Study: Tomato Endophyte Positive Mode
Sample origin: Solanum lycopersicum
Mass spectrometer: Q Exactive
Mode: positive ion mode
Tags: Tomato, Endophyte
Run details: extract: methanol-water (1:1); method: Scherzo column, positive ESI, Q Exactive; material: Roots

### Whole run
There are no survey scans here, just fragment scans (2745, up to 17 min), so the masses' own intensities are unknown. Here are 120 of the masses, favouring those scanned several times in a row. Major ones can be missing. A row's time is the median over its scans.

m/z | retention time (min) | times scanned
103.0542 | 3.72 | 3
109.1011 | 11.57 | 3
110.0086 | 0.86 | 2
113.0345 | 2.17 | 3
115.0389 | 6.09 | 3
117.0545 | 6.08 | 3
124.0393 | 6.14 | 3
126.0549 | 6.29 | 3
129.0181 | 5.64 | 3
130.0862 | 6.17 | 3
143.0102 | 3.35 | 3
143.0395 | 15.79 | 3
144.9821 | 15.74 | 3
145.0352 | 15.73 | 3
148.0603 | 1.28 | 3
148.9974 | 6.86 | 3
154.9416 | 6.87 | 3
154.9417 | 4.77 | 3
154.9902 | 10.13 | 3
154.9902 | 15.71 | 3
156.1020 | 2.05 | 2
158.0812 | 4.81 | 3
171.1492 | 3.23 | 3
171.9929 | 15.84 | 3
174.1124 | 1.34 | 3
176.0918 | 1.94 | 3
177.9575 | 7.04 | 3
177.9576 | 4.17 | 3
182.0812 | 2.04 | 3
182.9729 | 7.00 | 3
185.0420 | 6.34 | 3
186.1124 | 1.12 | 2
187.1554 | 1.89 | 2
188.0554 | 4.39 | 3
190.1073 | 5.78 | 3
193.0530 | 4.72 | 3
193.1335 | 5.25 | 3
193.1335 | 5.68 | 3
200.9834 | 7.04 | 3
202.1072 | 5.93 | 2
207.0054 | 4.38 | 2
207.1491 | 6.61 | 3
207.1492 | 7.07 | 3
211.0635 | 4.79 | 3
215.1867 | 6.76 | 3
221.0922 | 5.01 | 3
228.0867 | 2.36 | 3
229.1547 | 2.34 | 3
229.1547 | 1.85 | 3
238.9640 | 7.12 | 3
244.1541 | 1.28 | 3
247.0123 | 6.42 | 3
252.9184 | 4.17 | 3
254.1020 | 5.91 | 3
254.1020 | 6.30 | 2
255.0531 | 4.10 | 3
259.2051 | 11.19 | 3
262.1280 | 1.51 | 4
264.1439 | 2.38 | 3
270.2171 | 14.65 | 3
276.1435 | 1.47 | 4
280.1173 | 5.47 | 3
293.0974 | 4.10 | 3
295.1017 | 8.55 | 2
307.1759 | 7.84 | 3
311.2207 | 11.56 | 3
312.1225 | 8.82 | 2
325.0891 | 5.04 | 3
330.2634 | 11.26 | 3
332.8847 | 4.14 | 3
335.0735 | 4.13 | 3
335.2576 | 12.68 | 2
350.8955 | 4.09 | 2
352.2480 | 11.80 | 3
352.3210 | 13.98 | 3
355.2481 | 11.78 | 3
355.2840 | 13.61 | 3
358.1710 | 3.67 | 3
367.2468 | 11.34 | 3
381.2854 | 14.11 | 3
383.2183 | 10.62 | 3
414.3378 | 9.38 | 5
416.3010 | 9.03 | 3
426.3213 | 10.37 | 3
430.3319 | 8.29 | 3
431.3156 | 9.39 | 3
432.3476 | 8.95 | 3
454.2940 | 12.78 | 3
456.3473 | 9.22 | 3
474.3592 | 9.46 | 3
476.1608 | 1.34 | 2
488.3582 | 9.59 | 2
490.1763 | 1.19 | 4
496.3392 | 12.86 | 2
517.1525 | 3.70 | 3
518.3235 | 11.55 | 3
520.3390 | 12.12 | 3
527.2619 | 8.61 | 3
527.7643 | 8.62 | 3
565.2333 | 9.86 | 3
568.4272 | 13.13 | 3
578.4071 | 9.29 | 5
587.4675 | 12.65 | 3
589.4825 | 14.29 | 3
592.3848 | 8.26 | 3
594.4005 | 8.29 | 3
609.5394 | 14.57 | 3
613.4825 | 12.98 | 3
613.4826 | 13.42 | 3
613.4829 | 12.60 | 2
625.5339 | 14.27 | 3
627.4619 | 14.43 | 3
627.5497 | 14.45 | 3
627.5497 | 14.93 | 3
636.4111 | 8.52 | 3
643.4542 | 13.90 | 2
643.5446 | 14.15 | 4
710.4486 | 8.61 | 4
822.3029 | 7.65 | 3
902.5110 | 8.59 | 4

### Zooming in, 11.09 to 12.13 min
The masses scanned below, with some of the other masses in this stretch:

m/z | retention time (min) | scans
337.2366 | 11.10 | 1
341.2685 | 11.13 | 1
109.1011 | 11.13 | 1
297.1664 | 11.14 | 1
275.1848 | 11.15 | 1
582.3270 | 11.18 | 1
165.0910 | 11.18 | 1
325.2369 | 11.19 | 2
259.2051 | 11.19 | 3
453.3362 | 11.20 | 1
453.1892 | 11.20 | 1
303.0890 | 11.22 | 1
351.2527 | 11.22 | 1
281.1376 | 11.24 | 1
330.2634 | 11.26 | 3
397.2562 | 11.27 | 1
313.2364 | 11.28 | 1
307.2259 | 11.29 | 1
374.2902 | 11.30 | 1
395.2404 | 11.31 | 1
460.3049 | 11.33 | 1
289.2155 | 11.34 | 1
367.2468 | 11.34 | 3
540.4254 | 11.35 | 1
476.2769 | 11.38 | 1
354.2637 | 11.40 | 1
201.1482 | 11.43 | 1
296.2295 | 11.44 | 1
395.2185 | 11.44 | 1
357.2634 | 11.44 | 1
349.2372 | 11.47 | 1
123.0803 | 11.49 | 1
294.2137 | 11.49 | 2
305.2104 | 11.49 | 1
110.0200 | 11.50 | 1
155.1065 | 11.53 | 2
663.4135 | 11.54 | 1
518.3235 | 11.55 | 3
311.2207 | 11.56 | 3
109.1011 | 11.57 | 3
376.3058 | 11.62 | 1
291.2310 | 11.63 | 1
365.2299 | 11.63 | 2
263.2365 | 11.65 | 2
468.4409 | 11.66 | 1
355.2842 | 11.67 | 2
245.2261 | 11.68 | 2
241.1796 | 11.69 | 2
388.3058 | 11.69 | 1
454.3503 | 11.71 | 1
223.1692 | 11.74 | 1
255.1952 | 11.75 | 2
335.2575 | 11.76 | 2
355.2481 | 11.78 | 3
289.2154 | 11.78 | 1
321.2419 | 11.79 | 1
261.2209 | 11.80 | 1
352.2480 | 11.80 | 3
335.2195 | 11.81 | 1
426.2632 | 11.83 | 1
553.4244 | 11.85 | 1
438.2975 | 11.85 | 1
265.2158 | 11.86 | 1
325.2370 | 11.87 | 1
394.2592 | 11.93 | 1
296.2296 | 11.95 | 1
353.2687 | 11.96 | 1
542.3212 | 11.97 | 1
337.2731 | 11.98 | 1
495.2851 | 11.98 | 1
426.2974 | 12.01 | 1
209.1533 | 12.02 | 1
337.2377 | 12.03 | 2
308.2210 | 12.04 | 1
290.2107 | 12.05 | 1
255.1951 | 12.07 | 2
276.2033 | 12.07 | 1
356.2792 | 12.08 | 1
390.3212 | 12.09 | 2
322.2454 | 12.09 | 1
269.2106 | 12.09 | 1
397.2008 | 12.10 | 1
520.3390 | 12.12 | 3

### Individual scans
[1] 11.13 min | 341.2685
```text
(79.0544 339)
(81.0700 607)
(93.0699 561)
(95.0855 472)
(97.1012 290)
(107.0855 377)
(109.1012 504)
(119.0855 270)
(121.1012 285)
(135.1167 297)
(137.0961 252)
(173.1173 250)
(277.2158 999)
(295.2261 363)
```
A weak lead: FA 18:2;O2 ethyl ester, C20H36O4, [M+H]+. Confidence 0.52.
Assigned peaks:
- m/z 295.2261 C18H31O3+ (C2H6O lost)
- m/z 277.2158 C18H29O2+
- m/z 173.1173 C9H17O3+
- m/z 137.0961 C9H13O+
- m/z 135.1167 C10H15+
- m/z 121.1012 C9H13+
- m/z 119.0855 C9H11+
- m/z 109.1012 C8H13+
- m/z 107.0855 C8H11+
- m/z 97.1012 C7H13+
- m/z 95.0855 C7H11+
- m/z 93.0699 C7H9+
- m/z 81.0700 C6H9+
- m/z 79.0544 C6H7+

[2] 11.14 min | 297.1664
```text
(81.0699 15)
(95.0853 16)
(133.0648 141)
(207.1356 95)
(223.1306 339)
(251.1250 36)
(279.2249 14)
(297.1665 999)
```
C14H26NaO5+; most likely C14H26O5 as [M+Na]+. No structure assigned. This ion alone may not settle the call. Confidence 0.70.
Assigned peaks:
- m/z 297.1665 C14H26NaO5+ precursor
- m/z 251.1250 C12H20NaO4+ (C2H6O lost)
- m/z 223.1306 C11H20NaO3+ (C3H6O2 lost)
- m/z 207.1356 C11H20NaO2+ (C3H6O3 lost)
- m/z 133.0648 C9H9O+
- m/z 95.0853 C7H11+
- m/z 81.0699 C6H9+

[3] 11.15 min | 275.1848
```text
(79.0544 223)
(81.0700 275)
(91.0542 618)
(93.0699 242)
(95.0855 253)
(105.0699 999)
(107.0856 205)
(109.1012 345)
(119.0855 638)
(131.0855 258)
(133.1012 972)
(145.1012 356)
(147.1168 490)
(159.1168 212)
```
Comes out with scan 2, and together they fit one molecule, C14H26O5, as [M+Na]+ there and [M+H]+ here. So this ion is probably C14H27O5+.
Assigned peaks:
- m/z 159.1168 C12H15+
- m/z 147.1168 C11H15+
- m/z 145.1012 C11H13+
- m/z 133.1012 C10H13+
- m/z 131.0855 C10H11+
- m/z 119.0855 C9H11+
- m/z 109.1012 C8H13+
- m/z 107.0856 C8H11+
- m/z 105.0699 C8H9+
- m/z 95.0855 C7H11+
- m/z 93.0699 C7H9+
- m/z 91.0542 C7H7+
- m/z 81.0700 C6H9+
- m/z 79.0544 C6H7+

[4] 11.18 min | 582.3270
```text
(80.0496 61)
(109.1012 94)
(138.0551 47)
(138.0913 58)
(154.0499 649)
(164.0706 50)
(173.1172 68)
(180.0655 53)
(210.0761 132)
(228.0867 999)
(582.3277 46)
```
Best ion formula, uncertain: C30H48NO10+. Confidence 0.55.
Assigned peaks:
- m/z 582.3277 C30H48NO10+ precursor
- m/z 228.0867 C10H14NO5+
- m/z 210.0761 C10H12NO4+
- m/z 180.0655 C9H10NO3+
- m/z 173.1172 C9H17O3+
- m/z 164.0706 C9H10NO2+
- m/z 154.0499 C7H8NO3+
- m/z 138.0913 C8H12NO+
- m/z 138.0551 C7H8NO2+
- m/z 109.1012 C8H13+
- m/z 80.0496 C5H6N+

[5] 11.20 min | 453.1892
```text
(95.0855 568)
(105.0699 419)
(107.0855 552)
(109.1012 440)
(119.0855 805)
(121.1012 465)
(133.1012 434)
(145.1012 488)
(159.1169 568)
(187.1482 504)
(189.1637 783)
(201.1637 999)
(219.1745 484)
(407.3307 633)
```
Low-mass fragments fit 159.1169 C12H15+, 145.1012 C11H13+, 133.1012 C10H13+, 121.1012 C9H13+, 119.0855 C9H11+, 109.1012 C8H13+, 107.0855 C8H11+, 105.0699 C8H9+, 95.0855 C7H11+. Tentative formulas, best first: C26H29O7+ 0.35.

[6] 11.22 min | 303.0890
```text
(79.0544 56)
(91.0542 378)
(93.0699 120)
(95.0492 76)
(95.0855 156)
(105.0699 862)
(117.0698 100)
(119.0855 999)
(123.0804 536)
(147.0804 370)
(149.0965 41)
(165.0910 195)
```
Best ion formula, uncertain: C16H15O6+. Confidence 0.73.
Assigned peaks:
- m/z 147.0804 C10H11O+
- m/z 123.0804 C8H11O+
- m/z 119.0855 C9H11+
- m/z 117.0698 C9H9+
- m/z 105.0699 C8H9+
- m/z 95.0492 C6H7O+
- m/z 93.0699 C7H9+
- m/z 91.0542 C7H7+
- m/z 79.0544 C6H7+

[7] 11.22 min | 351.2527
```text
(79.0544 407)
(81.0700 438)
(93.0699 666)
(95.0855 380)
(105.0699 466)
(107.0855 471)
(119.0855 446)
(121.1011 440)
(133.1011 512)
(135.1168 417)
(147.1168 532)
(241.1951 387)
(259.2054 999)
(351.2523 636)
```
C21H35O4+; most likely C21H34O4 as [M+H]+. No structure assigned. Confidence 0.92.
Assigned peaks:
- m/z 351.2523 C21H35O4+ precursor
- m/z 259.2054 C18H27O+ (C3H8O3 lost)
- m/z 241.1951 C18H25+
- m/z 147.1168 C11H15+
- m/z 135.1168 C10H15+
- m/z 133.1011 C10H13+
- m/z 121.1011 C9H13+
- m/z 119.0855 C9H11+
- m/z 107.0855 C8H11+
- m/z 105.0699 C8H9+
- m/z 95.0855 C7H11+
- m/z 93.0699 C7H9+
- m/z 81.0700 C6H9+
- m/z 79.0544 C6H7+

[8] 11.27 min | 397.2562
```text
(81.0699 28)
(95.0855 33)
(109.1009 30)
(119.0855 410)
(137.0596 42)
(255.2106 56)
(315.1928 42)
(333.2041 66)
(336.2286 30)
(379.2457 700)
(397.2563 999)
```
Best ion formula, uncertain: C22H37O6+. A better scan would help confirm this.

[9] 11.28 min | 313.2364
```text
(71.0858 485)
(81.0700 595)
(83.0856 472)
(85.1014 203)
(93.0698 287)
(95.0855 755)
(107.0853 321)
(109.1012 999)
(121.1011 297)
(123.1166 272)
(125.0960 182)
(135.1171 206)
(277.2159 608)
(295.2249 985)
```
C18H33O4+; most likely C18H32O4 as [M+H]+. No structure assigned. Confidence 0.77.
Assigned peaks:
- m/z 277.2159 C18H29O2+ (2 H2O lost)
- m/z 135.1171 C10H15+
- m/z 125.0960 C8H13O+
- m/z 123.1166 C9H15+
- m/z 121.1011 C9H13+
- m/z 109.1012 C8H13+
- m/z 107.0853 C8H11+
- m/z 95.0855 C7H11+
- m/z 93.0698 C7H9+
- m/z 85.1014 C6H13+
- m/z 83.0856 C6H11+
- m/z 81.0700 C6H9+
- m/z 71.0858 C5H11+

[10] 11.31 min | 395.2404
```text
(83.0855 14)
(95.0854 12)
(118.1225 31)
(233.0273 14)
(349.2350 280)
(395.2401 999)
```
Best ion formula, uncertain: C20H36NaO6+. Confidence 0.62.
Assigned peaks:
- m/z 395.2401 C20H36NaO6+ precursor
- m/z 349.2350 C19H34NaO4+ (CH2O2 lost)
- m/z 95.0854 C7H11+
- m/z 83.0855 C6H11+

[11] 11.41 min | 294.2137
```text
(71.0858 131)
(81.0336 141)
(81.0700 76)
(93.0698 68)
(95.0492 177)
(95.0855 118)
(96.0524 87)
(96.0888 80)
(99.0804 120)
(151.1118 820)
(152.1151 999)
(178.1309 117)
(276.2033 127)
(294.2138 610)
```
Composition C18H29O3+; not identified further. The selected precursor is its M+1 isotope peak. Confidence 0.97.

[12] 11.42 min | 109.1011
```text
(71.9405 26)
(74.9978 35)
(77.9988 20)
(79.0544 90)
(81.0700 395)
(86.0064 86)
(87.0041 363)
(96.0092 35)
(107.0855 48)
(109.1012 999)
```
Composition C8H13+; not identified further. Possibly formed in the source.

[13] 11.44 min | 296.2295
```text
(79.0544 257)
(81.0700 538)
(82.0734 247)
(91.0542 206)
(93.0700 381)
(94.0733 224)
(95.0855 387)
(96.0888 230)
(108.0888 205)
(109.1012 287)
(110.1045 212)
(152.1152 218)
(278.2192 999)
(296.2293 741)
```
Composition C18H31O3+; not identified further. The selected precursor is its M+1 isotope peak. Confidence 0.97.

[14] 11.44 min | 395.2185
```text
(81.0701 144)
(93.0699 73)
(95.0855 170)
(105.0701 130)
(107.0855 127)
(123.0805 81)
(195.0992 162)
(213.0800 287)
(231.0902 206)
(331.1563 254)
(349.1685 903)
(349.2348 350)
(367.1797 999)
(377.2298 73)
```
Low-mass fragments fit 123.0805 C8H11O+, 107.0855 C8H11+, 105.0701 C8H9+, 95.0855 C7H11+, 93.0699 C7H9+, 81.0701 C6H9+.

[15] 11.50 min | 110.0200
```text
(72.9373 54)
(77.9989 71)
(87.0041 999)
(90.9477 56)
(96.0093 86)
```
Likely inorganic or metal-containing ion. Confidence 0.92.

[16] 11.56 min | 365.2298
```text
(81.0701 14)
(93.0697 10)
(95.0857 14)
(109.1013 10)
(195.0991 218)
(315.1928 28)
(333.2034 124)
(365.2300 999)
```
Best ion formula, uncertain: C21H33O5+. A better scan would help confirm this.

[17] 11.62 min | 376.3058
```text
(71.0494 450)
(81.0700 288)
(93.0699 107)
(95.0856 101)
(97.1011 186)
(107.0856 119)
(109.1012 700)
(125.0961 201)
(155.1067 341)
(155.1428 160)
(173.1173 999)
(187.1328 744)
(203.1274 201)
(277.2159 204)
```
C20H42NO5+; most likely C20H38O5 as [M+NH4]+. No structure assigned. Confidence 0.88. Likely class: Fatty Acyls.
Assigned peaks:
- m/z 277.2159 C18H29O2+
- m/z 203.1274 C10H19O4+
- m/z 187.1328 C10H19O3+
- m/z 173.1173 C9H17O3+
- m/z 155.1428 C10H19O+
- m/z 155.1067 C9H15O2+
- m/z 125.0961 C8H13O+
- m/z 109.1012 C8H13+
- m/z 107.0856 C8H11+
- m/z 97.1011 C7H13+
- m/z 95.0856 C7H11+
- m/z 93.0699 C7H9+
- m/z 81.0700 C6H9+
- m/z 71.0494 C4H7O+

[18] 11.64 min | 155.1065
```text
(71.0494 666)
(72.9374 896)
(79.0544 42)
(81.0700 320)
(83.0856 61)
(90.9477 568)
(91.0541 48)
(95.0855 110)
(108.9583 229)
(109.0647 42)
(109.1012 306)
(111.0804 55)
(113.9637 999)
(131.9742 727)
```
C9H15O2+; most likely C9H14O2 as [M+H]+. No structure assigned. Much of the strong signal is not assigned to this ion.

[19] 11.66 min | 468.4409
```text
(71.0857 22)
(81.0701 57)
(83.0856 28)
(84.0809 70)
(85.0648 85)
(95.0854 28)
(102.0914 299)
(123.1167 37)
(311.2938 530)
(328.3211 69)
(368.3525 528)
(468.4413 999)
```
Likely CCCCCCCCCCCCCCCCCC(=O)OCCN1C(C)(C)CC(O)CC1(C)C or a close isomer (C29H57NO3, [M+H]+). Confidence 0.71. Likely class: Fatty Acyls.
Assigned peaks:
- m/z 468.4413 C29H58NO3+ precursor
- m/z 368.3525 C23H46NO2+
- m/z 328.3211 C20H42NO2+
- m/z 311.2938 C20H39O2+
- m/z 123.1167 C9H15+
- m/z 102.0914 C5H12NO+
- m/z 95.0854 C7H11+
- m/z 85.0648 C5H9O+
- m/z 84.0809 C5H10N+
- m/z 83.0856 C6H11+
- m/z 81.0701 C6H9+
- m/z 71.0857 C5H11+

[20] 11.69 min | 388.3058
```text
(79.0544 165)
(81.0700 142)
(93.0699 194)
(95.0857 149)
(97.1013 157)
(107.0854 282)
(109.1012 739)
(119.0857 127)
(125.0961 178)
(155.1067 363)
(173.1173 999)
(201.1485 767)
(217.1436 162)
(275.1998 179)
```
C21H42NO5+; most likely C21H38O5 as [M+NH4]+. No structure assigned. Confidence 0.81.
Assigned peaks:
- m/z 275.1998 C18H27O2+
- m/z 217.1436 C11H21O4+
- m/z 201.1485 C11H21O3+
- m/z 173.1173 C9H17O3+
- m/z 155.1067 C9H15O2+
- m/z 125.0961 C8H13O+
- m/z 119.0857 C9H11+
- m/z 109.1012 C8H13+
- m/z 107.0854 C8H11+
- m/z 97.1013 C7H13+
- m/z 95.0857 C7H11+
- m/z 93.0699 C7H9+
- m/z 81.0700 C6H9+
- m/z 79.0544 C6H7+

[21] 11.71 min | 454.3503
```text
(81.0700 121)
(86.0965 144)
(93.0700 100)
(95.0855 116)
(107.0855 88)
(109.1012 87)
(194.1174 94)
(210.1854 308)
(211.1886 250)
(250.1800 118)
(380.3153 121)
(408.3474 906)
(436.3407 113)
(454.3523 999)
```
C26H48NO5+; most likely C26H47NO5 as [M+H]+. No structure assigned. Confidence 0.73.
Assigned peaks:
- m/z 454.3523 C26H48NO5+ precursor
- m/z 436.3407 C26H46NO4+ (H2O lost)
- m/z 408.3474 C25H46NO3+ (CH2O2 lost)
- m/z 380.3153 C23H42NO3+ (C3H6O2 lost)
- m/z 250.1800 C15H24NO2+
- m/z 210.1854 C13H24NO+
- m/z 194.1174 C11H16NO2+
- m/z 109.1012 C8H13+
- m/z 107.0855 C8H11+
- m/z 95.0855 C7H11+
- m/z 93.0700 C7H9+
- m/z 86.0965 C5H12N+
- m/z 81.0700 C6H9+

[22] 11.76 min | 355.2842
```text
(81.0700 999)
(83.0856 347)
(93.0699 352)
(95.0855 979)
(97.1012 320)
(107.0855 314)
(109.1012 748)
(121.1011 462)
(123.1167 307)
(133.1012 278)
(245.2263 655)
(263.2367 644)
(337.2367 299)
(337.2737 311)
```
C21H39O4+; most likely C21H38O4 as [M+H]+. No structure assigned. Confidence 0.94.
Assigned peaks:
- m/z 337.2737 C21H37O3+ (H2O lost)
- m/z 263.2367 C18H31O+ (C3H8O3 lost)
- m/z 245.2263 C18H29+
- m/z 133.1012 C10H13+
- m/z 123.1167 C9H15+
- m/z 121.1011 C9H13+
- m/z 109.1012 C8H13+
- m/z 107.0855 C8H11+
- m/z 97.1012 C7H13+
- m/z 95.0855 C7H11+
- m/z 93.0699 C7H9+
- m/z 83.0856 C6H11+
- m/z 81.0700 C6H9+

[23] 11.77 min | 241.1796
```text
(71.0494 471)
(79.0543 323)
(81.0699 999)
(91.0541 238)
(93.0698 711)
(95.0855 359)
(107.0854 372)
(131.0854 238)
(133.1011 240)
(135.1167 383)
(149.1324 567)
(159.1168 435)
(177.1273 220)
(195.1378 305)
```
A weak lead: FA 12:2;O ethyl ester, C14H24O3, [M+H]+. Confidence 0.58.
Assigned peaks:
- m/z 195.1378 C12H19O2+ (C2H6O lost)
- m/z 177.1273 C12H17O+
- m/z 159.1168 C12H15+
- m/z 149.1324 C11H17+ (C3H8O3 lost)
- m/z 135.1167 C10H15+
- m/z 131.0854 C10H11+
- m/z 107.0854 C8H11+
- m/z 95.0855 C7H11+
- m/z 93.0698 C7H9+
- m/z 91.0541 C7H7+
- m/z 81.0699 C6H9+
- m/z 79.0543 C6H7+
- m/z 71.0494 C4H7O+

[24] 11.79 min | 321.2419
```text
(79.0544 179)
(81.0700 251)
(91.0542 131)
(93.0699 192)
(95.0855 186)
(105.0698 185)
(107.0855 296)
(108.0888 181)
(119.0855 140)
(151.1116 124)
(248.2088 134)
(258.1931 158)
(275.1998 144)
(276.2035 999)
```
C20H33O3+; most likely C20H32O3 as [M+H]+. No structure assigned. Confidence 0.78.
Assigned peaks:
- m/z 275.1998 C18H27O2+ (C2H6O lost)
- m/z 151.1116 C10H15O+
- m/z 119.0855 C9H11+
- m/z 107.0855 C8H11+
- m/z 105.0698 C8H9+
- m/z 95.0855 C7H11+
- m/z 93.0699 C7H9+
- m/z 91.0542 C7H7+
- m/z 81.0700 C6H9+
- m/z 79.0544 C6H7+

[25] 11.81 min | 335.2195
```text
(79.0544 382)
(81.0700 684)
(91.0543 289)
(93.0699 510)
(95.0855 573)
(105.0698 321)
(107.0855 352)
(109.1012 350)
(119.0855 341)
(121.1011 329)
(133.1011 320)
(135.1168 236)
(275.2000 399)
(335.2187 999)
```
C18H32NaO4+; most likely C18H32O4 as [M+Na]+. No structure assigned. Confidence 0.89.
Assigned peaks:
- m/z 335.2187 C18H32NaO4+ precursor
- m/z 275.2000 C18H27O2+
- m/z 135.1168 C10H15+
- m/z 133.1011 C10H13+
- m/z 121.1011 C9H13+
- m/z 119.0855 C9H11+
- m/z 109.1012 C8H13+
- m/z 107.0855 C8H11+
- m/z 105.0698 C8H9+
- m/z 95.0855 C7H11+
- m/z 93.0699 C7H9+
- m/z 91.0543 C7H7+
- m/z 81.0700 C6H9+
- m/z 79.0544 C6H7+

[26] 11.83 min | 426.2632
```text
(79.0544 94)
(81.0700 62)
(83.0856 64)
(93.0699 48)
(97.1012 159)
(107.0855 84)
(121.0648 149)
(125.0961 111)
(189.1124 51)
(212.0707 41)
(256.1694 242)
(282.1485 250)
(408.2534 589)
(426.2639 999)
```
C26H36NO4+; most likely C26H35NO4 as [M+H]+. No structure assigned. Confidence 0.94.
Assigned peaks:
- m/z 426.2639 C26H36NO4+ precursor
- m/z 408.2534 C26H34NO3+ (H2O lost)
- m/z 282.1485 C18H20NO2+
- m/z 256.1694 C17H22NO+
- m/z 212.0707 C13H10NO2+
- m/z 189.1124 C9H17O4+
- m/z 125.0961 C8H13O+
- m/z 121.0648 C8H9O+
- m/z 107.0855 C8H11+
- m/z 97.1012 C7H13+
- m/z 93.0699 C7H9+
- m/z 83.0856 C6H11+
- m/z 81.0700 C6H9+
- m/z 79.0544 C6H7+

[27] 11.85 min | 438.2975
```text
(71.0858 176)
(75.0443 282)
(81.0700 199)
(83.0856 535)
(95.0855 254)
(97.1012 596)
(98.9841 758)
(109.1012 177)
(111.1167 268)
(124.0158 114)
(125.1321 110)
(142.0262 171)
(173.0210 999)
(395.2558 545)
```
A weak lead: LPE O-16:1, C21H44NO6P, [M+H]+. Confidence 0.61.
Assigned peaks:
- m/z 395.2558 C19H40O6P+ (C2H5N lost)
- m/z 173.0210 C3H10O6P+
- m/z 142.0262 C2H9NO4P+
- m/z 125.1321 C9H17+
- m/z 124.0158 C2H7NO3P+
- m/z 111.1167 C8H15+
- m/z 109.1012 C8H13+
- m/z 98.9841 H4O4P+
- m/z 97.1012 C7H13+
- m/z 95.0855 C7H11+
- m/z 83.0856 C6H11+
- m/z 81.0700 C6H9+
- m/z 75.0443 C3H7O2+
- m/z 71.0858 C5H11+

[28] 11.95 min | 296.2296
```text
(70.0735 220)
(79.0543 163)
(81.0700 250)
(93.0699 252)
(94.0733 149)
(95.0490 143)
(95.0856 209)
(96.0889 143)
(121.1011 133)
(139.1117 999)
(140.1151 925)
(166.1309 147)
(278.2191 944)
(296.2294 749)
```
Composition C18H31O3+; not identified further. The selected precursor is its M+1 isotope peak.

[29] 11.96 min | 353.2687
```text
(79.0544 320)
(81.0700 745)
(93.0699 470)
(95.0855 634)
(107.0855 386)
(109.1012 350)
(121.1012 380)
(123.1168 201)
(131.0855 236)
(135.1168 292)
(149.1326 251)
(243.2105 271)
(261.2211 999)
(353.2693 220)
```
A weak lead: MG 18:3, C21H36O4, [M+H]+. Confidence 0.57.
Assigned peaks:
- m/z 353.2693 C21H37O4+ precursor
- m/z 261.2211 C18H29O+ (C3H8O3 lost)
- m/z 243.2105 C18H27+
- m/z 149.1326 C11H17+
- m/z 135.1168 C10H15+
- m/z 131.0855 C10H11+
- m/z 123.1168 C9H15+
- m/z 121.1012 C9H13+
- m/z 109.1012 C8H13+
- m/z 107.0855 C8H11+
- m/z 95.0855 C7H11+
- m/z 93.0699 C7H9+
- m/z 81.0700 C6H9+
- m/z 79.0544 C6H7+

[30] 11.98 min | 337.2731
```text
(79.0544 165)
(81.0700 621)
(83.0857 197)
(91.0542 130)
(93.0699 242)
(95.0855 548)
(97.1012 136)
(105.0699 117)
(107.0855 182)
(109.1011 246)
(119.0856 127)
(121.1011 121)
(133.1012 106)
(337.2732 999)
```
A weak lead: MG 18:2, C21H38O4, [M+H-H2O]+. Confidence 0.58.
Assigned peaks:
- m/z 337.2732 C21H37O3+ precursor
- m/z 133.1012 C10H13+
- m/z 121.1011 C9H13+
- m/z 119.0856 C9H11+
- m/z 109.1011 C8H13+
- m/z 107.0855 C8H11+
- m/z 105.0699 C8H9+
- m/z 97.1012 C7H13+
- m/z 95.0855 C7H11+
- m/z 93.0699 C7H9+
- m/z 91.0542 C7H7+
- m/z 83.0857 C6H11+
- m/z 81.0700 C6H9+
- m/z 79.0544 C6H7+

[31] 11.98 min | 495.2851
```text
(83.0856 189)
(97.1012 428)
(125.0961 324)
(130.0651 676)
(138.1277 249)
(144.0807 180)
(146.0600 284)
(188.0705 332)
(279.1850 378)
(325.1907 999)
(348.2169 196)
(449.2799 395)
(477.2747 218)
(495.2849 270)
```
C29H39N2O5+; most likely C29H38N2O5 as [M+H]+. No structure assigned. Confidence 0.94.
Assigned peaks:
- m/z 495.2849 C29H39N2O5+ precursor
- m/z 477.2747 C29H37N2O4+ (H2O lost)
- m/z 449.2799 C28H37N2O3+ (CH2O2 lost)
- m/z 348.2169 C20H30NO4+
- m/z 325.1907 C20H25N2O2+
- m/z 279.1850 C19H23N2+
- m/z 188.0705 C11H10NO2+
- m/z 146.0600 C9H8NO+
- m/z 144.0807 C10H10N+
- m/z 138.1277 C9H16N+
- m/z 130.0651 C9H8N+
- m/z 125.0961 C8H13O+
- m/z 97.1012 C7H13+
- m/z 83.0856 C6H11+

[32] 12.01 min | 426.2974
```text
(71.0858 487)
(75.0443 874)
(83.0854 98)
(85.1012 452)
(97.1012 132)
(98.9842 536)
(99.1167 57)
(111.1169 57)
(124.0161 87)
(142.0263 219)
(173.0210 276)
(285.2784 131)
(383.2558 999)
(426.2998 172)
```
A weak lead: LPE O-15:0, C20H44NO6P, [M+H]+. Confidence 0.64.
Assigned peaks:
- m/z 426.2998 C20H45NO6P+ precursor
- m/z 383.2558 C18H40O6P+ (C2H5N lost)
- m/z 285.2784 C18H37O2+
- m/z 173.0210 C3H10O6P+
- m/z 142.0263 C2H9NO4P+
- m/z 124.0161 C2H7NO3P+
- m/z 111.1169 C8H15+
- m/z 99.1167 C7H15+
- m/z 98.9842 H4O4P+
- m/z 97.1012 C7H13+
- m/z 85.1012 C6H13+
- m/z 83.0854 C6H11+
- m/z 75.0443 C3H7O2+
- m/z 71.0858 C5H11+

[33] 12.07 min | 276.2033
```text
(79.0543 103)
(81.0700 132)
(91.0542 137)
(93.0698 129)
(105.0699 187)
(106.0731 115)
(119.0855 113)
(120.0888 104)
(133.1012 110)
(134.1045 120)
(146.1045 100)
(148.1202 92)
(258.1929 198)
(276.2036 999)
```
Composition C18H27O2+; not identified further. The selected precursor is its M+1 isotope peak.

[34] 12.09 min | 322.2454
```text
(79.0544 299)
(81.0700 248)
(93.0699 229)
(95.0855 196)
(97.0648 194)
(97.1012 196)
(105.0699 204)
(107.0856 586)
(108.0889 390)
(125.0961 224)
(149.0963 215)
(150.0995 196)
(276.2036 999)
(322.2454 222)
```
Composition C20H33O3+; not identified further. The selected precursor is its M+1 isotope peak. Confidence 0.98.

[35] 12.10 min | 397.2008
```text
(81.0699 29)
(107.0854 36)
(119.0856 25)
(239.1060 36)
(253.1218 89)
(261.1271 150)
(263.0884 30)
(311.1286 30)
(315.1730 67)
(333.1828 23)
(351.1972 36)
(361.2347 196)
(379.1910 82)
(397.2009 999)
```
Best ion formula, uncertain: C24H29O5+. Confidence 0.70.
Assigned peaks:
- m/z 397.2009 C24H29O5+ precursor
- m/z 379.1910 C24H27O4+ (H2O lost)
- m/z 351.1972 C23H27O3+ (CH2O2 lost)
- m/z 315.1730 C23H23O+
- m/z 311.1286 C19H19O4+ (C5H10O lost)
- m/z 261.1271 C19H17O+
- m/z 253.1218 C17H17O2+
- m/z 239.1060 C16H15O2+
- m/z 119.0856 C9H11+
- m/z 107.0854 C8H11+
- m/z 81.0699 C6H9+

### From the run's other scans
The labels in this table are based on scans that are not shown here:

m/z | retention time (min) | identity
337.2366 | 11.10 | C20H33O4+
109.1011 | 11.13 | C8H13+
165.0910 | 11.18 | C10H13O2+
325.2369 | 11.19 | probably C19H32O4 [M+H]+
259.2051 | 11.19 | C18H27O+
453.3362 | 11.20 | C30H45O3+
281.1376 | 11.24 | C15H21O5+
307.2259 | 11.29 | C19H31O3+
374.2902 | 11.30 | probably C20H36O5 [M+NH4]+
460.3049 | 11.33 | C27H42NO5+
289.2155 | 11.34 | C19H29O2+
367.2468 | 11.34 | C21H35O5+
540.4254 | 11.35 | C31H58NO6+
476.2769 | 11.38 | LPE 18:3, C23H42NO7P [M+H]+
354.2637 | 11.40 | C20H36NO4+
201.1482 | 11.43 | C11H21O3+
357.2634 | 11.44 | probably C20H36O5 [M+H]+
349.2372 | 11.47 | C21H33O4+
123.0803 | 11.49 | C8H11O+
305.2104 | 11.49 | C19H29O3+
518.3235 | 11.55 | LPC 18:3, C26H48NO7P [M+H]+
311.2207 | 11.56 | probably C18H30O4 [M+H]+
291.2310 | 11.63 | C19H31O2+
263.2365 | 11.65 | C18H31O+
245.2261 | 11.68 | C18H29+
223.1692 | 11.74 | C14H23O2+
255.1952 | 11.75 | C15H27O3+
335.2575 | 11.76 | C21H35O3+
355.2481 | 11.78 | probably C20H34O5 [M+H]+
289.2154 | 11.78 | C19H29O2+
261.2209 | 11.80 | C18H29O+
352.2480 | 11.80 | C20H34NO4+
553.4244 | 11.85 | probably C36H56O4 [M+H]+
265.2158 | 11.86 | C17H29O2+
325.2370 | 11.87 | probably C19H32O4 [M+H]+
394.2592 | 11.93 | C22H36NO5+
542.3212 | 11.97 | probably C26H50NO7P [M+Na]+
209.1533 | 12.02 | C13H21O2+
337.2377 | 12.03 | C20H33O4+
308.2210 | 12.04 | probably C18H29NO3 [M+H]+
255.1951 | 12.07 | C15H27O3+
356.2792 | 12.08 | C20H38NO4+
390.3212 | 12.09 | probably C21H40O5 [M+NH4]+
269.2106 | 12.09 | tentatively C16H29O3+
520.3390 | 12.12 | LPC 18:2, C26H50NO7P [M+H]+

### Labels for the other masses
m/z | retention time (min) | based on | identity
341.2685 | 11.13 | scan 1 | tentatively FA 18:2;O2 ethyl ester, C20H36O4 [M+H]+
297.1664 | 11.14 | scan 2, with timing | probably [M+Na]+ of the molecule that gives 275.1848 (C14H26O5)
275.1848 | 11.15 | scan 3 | probably C14H26O5 [M+H]+
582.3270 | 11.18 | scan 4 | tentatively C30H48NO10+
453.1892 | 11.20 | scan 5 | unlabelled
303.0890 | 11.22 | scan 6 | tentatively C16H15O6+
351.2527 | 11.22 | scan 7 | probably C21H34O4 [M+H]+
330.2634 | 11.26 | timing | probably [M+NH4]+ of the molecule that gives 313.2364 (C18H32O4)
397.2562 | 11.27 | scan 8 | tentatively C22H37O6+
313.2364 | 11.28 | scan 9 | probably C18H32O4 [M+H]+
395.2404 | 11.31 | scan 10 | tentatively C20H36NaO6+
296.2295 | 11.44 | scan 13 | perhaps an isotope peak of C18H31O3+
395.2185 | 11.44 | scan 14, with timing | probably [M+K]+ of the molecule that gives 357.2634 (C20H36O5)
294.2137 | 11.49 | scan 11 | perhaps an isotope peak of C18H29O3+
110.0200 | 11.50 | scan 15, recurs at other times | probably an inorganic or metal-containing ion (perhaps background, or a peak's tail)
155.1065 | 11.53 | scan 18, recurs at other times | probably C9H14O2 [M+H]+ (the spectrum may be mixed) (perhaps background, or a peak's tail)
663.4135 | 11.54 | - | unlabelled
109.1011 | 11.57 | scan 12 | probably C8H13+
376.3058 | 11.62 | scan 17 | probably C20H38O5 [M+NH4]+
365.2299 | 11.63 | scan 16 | tentatively C21H33O5+
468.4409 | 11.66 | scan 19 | likely CCCCCCCCCCCCCCCCCC(=O)OCCN1C(C)(C)CC(O)CC1(C)C or an isomer, C29H57NO3 [M+H]+, usually a lab contaminant
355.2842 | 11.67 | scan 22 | probably C21H38O4 [M+H]+
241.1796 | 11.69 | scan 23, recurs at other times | tentatively FA 12:2;O ethyl ester, C14H24O3 [M+H]+ (perhaps background, or a peak's tail)
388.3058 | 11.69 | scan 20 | probably C21H38O5 [M+NH4]+
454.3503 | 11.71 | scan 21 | probably C26H47NO5 [M+H]+
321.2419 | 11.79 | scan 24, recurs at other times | probably C20H32O3 [M+H]+ (perhaps background, or a peak's tail)
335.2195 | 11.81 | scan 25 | probably C18H32O4 [M+Na]+
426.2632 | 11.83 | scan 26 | probably C26H35NO4 [M+H]+
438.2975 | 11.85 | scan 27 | tentatively LPE O-16:1, C21H44NO6P [M+H]+
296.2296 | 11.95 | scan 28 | perhaps an isotope peak of C18H31O3+
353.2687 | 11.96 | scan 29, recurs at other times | tentatively MG 18:3, C21H36O4 [M+H]+ (perhaps background, or a peak's tail)
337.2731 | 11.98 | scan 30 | tentatively MG 18:2, C21H38O4 [M+H-H2O]+
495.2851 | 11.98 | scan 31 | probably C29H38N2O5 [M+H]+
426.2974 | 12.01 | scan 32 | tentatively LPE O-15:0, C20H44NO6P [M+H]+
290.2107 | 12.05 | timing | probably [M+H-H2O]+ of the molecule that gives 308.2210 (C18H29NO3)
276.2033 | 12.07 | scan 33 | perhaps an isotope peak of C18H27O2+
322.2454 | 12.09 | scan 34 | perhaps an isotope peak of C20H33O3+
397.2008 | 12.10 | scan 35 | tentatively C24H29O5+

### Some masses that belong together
- At 11.15 min, 2 masses probably come from one molecule, C14H26O5: 275.1848 [M+H]+ and 297.1664 [M+Na]+.
- At 11.28 min, 2 masses probably come from one molecule, C18H32O4: 313.2364 [M+H]+ and 330.2634 [M+NH4]+.
- At 11.44 min, 2 masses probably come from one molecule, C20H36O5: 357.2634 [M+H]+ and 395.2185 [M+K]+.
- At 12.04 min, 2 masses probably come from one molecule, C18H29NO3: 308.2210 [M+H]+ and 290.2107 [M+H-H2O]+.